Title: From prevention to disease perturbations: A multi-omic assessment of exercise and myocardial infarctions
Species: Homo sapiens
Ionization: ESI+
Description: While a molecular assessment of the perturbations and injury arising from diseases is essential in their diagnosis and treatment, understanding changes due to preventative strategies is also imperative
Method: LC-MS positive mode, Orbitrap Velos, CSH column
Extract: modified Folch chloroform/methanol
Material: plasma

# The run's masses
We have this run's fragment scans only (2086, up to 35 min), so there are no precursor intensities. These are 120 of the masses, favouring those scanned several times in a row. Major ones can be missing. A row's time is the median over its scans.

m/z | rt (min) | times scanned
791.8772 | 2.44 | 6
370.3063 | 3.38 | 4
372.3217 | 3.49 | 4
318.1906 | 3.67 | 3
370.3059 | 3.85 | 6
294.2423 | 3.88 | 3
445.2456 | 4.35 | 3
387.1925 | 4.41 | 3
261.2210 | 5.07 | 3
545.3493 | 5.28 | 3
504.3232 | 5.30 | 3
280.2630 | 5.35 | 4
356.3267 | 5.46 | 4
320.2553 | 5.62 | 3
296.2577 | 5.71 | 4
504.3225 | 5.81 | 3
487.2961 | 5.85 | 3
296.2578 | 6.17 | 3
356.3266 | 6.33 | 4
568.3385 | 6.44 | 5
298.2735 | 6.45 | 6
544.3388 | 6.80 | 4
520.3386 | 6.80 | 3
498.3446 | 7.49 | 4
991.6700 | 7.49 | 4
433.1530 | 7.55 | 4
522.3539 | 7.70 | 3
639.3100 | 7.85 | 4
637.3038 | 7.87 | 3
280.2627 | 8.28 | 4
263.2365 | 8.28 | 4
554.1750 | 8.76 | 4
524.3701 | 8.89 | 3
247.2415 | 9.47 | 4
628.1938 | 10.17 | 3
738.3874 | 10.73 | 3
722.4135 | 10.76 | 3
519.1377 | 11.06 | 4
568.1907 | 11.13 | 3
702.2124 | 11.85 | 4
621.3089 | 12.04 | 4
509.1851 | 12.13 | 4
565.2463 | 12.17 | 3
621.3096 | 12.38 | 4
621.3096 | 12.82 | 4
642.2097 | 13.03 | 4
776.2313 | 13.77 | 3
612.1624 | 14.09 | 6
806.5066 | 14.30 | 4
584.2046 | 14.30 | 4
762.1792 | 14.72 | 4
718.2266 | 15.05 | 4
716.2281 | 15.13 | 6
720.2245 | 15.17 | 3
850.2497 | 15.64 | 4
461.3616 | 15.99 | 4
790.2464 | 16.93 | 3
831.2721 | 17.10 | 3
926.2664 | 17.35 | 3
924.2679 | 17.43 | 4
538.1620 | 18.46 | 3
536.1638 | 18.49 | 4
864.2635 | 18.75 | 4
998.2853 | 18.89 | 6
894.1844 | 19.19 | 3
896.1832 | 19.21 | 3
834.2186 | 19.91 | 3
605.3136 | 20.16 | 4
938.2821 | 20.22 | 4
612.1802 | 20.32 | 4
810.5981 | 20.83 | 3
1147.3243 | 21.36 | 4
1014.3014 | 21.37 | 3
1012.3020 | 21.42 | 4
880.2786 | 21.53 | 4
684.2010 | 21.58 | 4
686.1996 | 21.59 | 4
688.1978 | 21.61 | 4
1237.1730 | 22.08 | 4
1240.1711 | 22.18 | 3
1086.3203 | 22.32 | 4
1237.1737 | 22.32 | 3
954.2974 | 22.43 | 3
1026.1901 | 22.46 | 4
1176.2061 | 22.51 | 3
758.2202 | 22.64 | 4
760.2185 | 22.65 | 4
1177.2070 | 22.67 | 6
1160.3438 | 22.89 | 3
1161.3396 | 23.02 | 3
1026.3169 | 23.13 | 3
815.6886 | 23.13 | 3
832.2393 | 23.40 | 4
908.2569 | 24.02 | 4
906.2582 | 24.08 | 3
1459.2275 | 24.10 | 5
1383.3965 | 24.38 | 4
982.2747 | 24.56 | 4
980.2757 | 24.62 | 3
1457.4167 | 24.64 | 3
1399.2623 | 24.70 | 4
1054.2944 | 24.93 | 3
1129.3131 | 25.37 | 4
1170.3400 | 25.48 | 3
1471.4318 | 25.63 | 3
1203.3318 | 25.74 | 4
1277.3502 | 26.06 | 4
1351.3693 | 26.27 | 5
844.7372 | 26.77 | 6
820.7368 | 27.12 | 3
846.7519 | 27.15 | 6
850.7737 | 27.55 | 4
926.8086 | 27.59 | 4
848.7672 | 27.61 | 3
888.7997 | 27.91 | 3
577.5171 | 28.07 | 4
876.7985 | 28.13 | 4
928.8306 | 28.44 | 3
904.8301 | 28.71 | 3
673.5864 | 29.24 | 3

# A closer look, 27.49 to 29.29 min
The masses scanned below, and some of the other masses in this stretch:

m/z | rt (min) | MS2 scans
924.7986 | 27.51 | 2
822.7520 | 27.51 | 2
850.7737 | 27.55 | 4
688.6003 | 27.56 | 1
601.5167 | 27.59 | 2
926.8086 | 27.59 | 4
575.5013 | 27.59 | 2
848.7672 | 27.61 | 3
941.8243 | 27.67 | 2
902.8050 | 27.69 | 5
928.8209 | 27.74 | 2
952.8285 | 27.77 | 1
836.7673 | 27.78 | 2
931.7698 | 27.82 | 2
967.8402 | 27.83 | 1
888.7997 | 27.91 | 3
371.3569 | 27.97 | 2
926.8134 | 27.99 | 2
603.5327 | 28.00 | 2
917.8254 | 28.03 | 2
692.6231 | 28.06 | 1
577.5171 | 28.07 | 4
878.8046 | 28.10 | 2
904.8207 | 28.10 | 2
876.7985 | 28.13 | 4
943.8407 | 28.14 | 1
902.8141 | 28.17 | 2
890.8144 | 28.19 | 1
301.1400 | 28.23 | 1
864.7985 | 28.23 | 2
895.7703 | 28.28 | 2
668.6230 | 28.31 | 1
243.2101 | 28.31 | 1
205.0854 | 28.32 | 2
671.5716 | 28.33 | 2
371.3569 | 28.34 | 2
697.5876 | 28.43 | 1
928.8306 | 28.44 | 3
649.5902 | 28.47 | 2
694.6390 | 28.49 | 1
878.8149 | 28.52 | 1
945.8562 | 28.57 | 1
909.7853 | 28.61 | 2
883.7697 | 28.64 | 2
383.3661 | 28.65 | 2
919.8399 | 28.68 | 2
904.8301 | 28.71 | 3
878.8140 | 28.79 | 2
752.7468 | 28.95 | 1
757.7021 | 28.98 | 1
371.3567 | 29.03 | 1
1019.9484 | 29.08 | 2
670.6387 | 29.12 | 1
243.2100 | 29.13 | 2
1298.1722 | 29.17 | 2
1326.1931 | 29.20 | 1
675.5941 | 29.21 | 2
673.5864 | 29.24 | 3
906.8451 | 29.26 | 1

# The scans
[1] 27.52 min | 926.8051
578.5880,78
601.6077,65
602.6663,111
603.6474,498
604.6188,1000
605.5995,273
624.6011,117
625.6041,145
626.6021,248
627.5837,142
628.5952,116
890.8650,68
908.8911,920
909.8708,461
Best ion formula, uncertain: C59H106NO6+. What was isolated is the M+2 isotope of that ion.

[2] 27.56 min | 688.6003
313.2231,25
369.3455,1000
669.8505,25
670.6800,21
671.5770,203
Best ion formula, uncertain: C47H78NO2+. Some main peaks are unassigned, so the spectrum may be mixed.

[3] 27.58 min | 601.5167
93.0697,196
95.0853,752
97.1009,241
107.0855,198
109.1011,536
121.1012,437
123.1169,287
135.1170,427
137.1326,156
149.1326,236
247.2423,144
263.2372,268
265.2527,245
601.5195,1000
Likely formula C39H70O5 ([M+H-H2O]+, ion C39H69O4+).
Peak formulas, by exact mass: m/z 93.0697 C7H9+; m/z 95.0853 C7H11+; m/z 97.1009 C7H13+; m/z 107.0855 C8H11+; m/z 109.1011 C8H13+; m/z 121.1012 C9H13+; m/z 123.1169 C9H15+; m/z 135.1170 C10H15+; m/z 137.1326 C10H17+; m/z 149.1326 C11H17+; m/z 247.2423 C18H31+; m/z 263.2372 C18H31O+; m/z 265.2527 C18H33O+; m/z 601.5195 C39H69O4+ (precursor)

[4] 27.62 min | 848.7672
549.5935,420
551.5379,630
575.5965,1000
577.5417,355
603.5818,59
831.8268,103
Best ion formula, uncertain: C53H102NO6+.

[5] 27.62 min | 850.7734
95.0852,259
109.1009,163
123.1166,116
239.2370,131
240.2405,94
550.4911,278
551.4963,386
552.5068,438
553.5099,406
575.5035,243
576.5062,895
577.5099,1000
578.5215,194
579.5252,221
Composition C53H102NO6+; not identified further. What was isolated is the M+2 isotope of that ion.

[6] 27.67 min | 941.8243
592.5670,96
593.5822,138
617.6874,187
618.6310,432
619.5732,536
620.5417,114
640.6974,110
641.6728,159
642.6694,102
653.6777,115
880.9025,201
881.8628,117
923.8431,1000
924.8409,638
Best ion formula, uncertain: C59H109N2O6+. This ion alone may not settle the call.

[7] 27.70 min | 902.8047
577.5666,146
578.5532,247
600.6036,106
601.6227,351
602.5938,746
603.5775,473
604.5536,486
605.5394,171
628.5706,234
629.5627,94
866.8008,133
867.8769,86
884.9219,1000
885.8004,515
Best ion formula, uncertain: C57H106NO6+. What was isolated is the M+2 isotope of that ion.

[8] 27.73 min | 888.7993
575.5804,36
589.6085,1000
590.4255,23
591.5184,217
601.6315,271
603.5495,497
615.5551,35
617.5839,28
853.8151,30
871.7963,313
Best ion formula, uncertain: C56H106NO6+.

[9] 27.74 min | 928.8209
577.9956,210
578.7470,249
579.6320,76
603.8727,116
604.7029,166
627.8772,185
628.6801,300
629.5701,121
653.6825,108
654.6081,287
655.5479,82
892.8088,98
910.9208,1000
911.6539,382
Best ion formula, uncertain: C59H108NO6+. What was isolated is the M+2 isotope of that ion.

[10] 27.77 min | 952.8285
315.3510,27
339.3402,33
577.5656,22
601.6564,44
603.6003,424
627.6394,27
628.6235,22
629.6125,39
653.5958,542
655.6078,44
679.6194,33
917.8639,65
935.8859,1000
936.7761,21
Best ion formula, uncertain: C61H110NO6+. A better scan would help confirm this. Some main peaks are unassigned, so the spectrum may be mixed.

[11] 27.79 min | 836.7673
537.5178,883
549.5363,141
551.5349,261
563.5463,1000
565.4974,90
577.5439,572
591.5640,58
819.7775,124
Composition C52H102NO6+; not identified further. A better scan would help confirm this.

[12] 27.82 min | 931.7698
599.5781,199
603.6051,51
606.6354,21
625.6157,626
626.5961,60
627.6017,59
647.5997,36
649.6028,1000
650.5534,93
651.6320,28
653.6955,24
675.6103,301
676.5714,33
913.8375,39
Composition C59H104NaO6+; not identified further. A better scan would help confirm this.

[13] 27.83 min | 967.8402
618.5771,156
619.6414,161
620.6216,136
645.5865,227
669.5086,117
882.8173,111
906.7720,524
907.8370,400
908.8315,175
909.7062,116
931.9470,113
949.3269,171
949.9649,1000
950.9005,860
Best ion formula, uncertain: C61H111N2O6+. This ion alone may not settle the call.

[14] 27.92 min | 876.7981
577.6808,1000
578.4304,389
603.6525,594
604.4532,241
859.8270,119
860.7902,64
Composition C55H106NO6+; not identified further. A better scan would help confirm this.

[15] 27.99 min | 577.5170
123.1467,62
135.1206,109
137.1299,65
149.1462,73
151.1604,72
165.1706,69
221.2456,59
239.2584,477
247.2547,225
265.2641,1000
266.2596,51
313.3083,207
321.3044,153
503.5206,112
Composition C37H69O4+; not identified further. A better scan would help confirm this. Some main peaks are unassigned, so the spectrum may be mixed.

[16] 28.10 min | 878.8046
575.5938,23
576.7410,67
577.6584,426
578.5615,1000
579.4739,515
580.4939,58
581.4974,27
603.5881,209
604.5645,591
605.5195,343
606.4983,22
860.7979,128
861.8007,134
Best ion formula, uncertain: C55H106NO6+. What was isolated is the M+2 isotope of that ion.

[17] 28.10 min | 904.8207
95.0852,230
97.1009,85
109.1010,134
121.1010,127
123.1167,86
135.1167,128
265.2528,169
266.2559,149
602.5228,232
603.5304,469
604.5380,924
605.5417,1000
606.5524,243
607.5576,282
Best ion formula, uncertain: C57H108NO6+. What was isolated is the M+2 isotope of that ion.

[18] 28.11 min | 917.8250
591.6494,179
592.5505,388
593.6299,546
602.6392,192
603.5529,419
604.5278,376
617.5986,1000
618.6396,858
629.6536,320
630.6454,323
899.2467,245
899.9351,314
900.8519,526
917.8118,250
Best ion formula, uncertain: C57H109N2O6+. A better scan would help confirm this.

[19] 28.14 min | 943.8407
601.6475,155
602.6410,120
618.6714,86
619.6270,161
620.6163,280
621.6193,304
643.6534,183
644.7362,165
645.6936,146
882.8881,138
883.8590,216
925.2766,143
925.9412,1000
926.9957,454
Composition C59H111N2O6+; not identified further. This ion alone may not settle the call.

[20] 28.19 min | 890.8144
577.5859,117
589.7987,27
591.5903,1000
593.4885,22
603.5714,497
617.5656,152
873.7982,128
Best ion formula, uncertain: C56H108NO6+. A better scan would help confirm this.

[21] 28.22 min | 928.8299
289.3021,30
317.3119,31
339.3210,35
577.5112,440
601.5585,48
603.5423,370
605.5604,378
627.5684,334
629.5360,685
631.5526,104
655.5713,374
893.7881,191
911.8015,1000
Composition C59H110NO6+; not identified further.

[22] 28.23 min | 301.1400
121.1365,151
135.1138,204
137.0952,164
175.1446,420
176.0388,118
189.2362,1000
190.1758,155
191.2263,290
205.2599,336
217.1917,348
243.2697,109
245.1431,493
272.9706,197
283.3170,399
Best ion formula, uncertain: C16H22NaO4+. A better scan would help confirm this.

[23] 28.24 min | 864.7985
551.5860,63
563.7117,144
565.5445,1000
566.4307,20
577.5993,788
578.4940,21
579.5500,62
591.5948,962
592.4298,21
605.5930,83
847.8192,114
Composition C54H106NO6+; not identified further. Class: Glycerolipids. A better scan would help confirm this.

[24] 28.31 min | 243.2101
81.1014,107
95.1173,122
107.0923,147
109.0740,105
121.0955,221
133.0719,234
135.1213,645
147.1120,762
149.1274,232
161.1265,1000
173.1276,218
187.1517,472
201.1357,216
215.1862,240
Composition C18H27+; not identified further. A better scan would help confirm this. Some main peaks are unassigned, so the spectrum may be mixed.

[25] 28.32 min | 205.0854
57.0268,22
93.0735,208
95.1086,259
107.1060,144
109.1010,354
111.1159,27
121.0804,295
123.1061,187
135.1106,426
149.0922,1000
Composition C12H13O3+; not identified further. A better scan would help confirm this. Some main peaks are unassigned, so the spectrum may be mixed.

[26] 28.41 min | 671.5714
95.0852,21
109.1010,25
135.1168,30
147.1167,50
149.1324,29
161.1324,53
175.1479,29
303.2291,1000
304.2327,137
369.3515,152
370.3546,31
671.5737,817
Tentatively the lipid CE 18:2 (C45H76O2, [M+Na]+).
Peak formulas, by exact mass: m/z 147.1167 C11H15+; m/z 161.1324 C12H17+; m/z 303.2291 C18H32NaO2+; m/z 369.3515 C27H45+; m/z 671.5737 C45H76NaO2+ (precursor)

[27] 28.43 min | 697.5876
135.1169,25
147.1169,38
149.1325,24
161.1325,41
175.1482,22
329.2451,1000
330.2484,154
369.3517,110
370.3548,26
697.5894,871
Likely formula C47H78O2 ([M+Na]+, ion C47H78NaO2+).
Peak formulas, by exact mass: m/z 161.1325 C12H17+; m/z 329.2451 C20H34NaO2+; m/z 369.3517 C27H45+; m/z 697.5894 C47H78NaO2+ (precursor)

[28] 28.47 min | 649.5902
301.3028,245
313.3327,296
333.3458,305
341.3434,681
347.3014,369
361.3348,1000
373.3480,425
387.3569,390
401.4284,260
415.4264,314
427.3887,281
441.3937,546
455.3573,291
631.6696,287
Best ion formula, uncertain: C45H77O2+. A better scan would help confirm this. Some main peaks are unassigned, so the spectrum may be mixed.

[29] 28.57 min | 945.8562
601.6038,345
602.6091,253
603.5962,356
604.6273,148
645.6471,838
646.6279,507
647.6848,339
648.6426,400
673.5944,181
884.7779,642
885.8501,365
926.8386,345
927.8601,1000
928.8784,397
Best ion formula, uncertain: C59H113N2O6+. This ion alone may not settle the call.

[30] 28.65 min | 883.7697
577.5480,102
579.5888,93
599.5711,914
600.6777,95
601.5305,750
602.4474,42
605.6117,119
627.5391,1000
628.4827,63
Composition C55H104NaO6+; not identified further. A better scan would help confirm this.

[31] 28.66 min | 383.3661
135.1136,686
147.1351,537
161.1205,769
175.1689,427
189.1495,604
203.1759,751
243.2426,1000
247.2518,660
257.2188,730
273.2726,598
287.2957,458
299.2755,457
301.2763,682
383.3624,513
Formula: undetermined. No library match.

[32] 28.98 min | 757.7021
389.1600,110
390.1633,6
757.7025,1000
Best ion formula, uncertain: C48H94NaO4+. This ion alone may not settle the call.

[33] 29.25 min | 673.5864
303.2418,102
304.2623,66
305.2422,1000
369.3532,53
Composition C45H78NaO2+; not identified further. A better scan would help confirm this.

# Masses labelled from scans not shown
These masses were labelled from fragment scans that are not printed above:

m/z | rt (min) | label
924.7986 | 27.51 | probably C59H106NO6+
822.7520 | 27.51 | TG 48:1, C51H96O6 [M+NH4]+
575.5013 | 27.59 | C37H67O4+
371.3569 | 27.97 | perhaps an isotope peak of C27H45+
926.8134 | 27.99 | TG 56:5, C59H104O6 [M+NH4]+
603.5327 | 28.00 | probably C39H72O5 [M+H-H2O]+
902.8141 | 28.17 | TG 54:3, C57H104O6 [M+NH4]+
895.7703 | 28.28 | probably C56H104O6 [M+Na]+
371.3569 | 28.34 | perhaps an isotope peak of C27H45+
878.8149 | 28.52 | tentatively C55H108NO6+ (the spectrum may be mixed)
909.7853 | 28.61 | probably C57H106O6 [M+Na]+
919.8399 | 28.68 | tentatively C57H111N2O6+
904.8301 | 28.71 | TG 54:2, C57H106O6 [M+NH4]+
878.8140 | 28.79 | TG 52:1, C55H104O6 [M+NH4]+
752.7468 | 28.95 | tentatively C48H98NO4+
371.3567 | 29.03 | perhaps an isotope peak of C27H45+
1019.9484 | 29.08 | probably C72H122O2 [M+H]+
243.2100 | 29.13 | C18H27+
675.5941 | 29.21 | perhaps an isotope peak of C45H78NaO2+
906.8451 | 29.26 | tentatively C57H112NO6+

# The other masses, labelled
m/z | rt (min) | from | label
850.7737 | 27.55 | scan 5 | perhaps an isotope peak of C53H102NO6+
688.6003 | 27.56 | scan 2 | tentatively C47H78NO2+ (the spectrum may be mixed)
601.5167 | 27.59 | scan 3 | probably C39H70O5 [M+H-H2O]+
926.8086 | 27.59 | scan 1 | perhaps an isotope peak of C59H106NO6+
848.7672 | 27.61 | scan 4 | tentatively C53H102NO6+
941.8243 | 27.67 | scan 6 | tentatively C59H109N2O6+
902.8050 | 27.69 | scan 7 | perhaps an isotope peak of C57H106NO6+
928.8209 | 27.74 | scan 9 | perhaps an isotope peak of C59H108NO6+
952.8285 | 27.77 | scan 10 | tentatively C61H110NO6+ (the spectrum may be mixed)
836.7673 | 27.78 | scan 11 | probably C52H102NO6+
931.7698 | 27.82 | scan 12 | probably C59H104NaO6+
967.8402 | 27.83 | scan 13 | tentatively C61H111N2O6+
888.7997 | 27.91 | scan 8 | tentatively C56H106NO6+
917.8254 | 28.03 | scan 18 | tentatively C57H109N2O6+
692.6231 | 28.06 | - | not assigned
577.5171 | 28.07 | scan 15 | probably C37H69O4+ (the spectrum may be mixed)
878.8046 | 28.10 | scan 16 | perhaps an isotope peak of C55H106NO6+
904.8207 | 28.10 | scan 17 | perhaps an isotope peak of C57H108NO6+
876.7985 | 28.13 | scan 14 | probably C55H106NO6+
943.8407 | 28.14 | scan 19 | probably C59H111N2O6+
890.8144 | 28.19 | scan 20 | tentatively C56H108NO6+
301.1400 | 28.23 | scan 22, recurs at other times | tentatively C16H22NaO4+ (perhaps background, or a peak's tail)
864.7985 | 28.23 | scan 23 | probably C54H106NO6+
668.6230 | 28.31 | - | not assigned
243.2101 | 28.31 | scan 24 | probably C18H27+ (the spectrum may be mixed)
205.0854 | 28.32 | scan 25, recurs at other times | probably C12H13O3+ (the spectrum may be mixed) (perhaps background, or a peak's tail)
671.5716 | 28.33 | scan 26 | tentatively CE 18:2, C45H76O2 [M+Na]+
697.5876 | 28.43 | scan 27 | probably C47H78O2 [M+Na]+
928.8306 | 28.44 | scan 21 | probably C59H110NO6+
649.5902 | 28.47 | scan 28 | tentatively C45H77O2+ (the spectrum may be mixed)
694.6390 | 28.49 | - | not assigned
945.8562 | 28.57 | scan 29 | tentatively C59H113N2O6+
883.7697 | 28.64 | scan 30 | probably C55H104NaO6+
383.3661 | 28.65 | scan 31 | not assigned
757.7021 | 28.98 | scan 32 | tentatively C48H94NaO4+
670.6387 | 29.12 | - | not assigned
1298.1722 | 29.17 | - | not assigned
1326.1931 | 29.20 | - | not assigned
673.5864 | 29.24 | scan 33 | probably C45H78NaO2+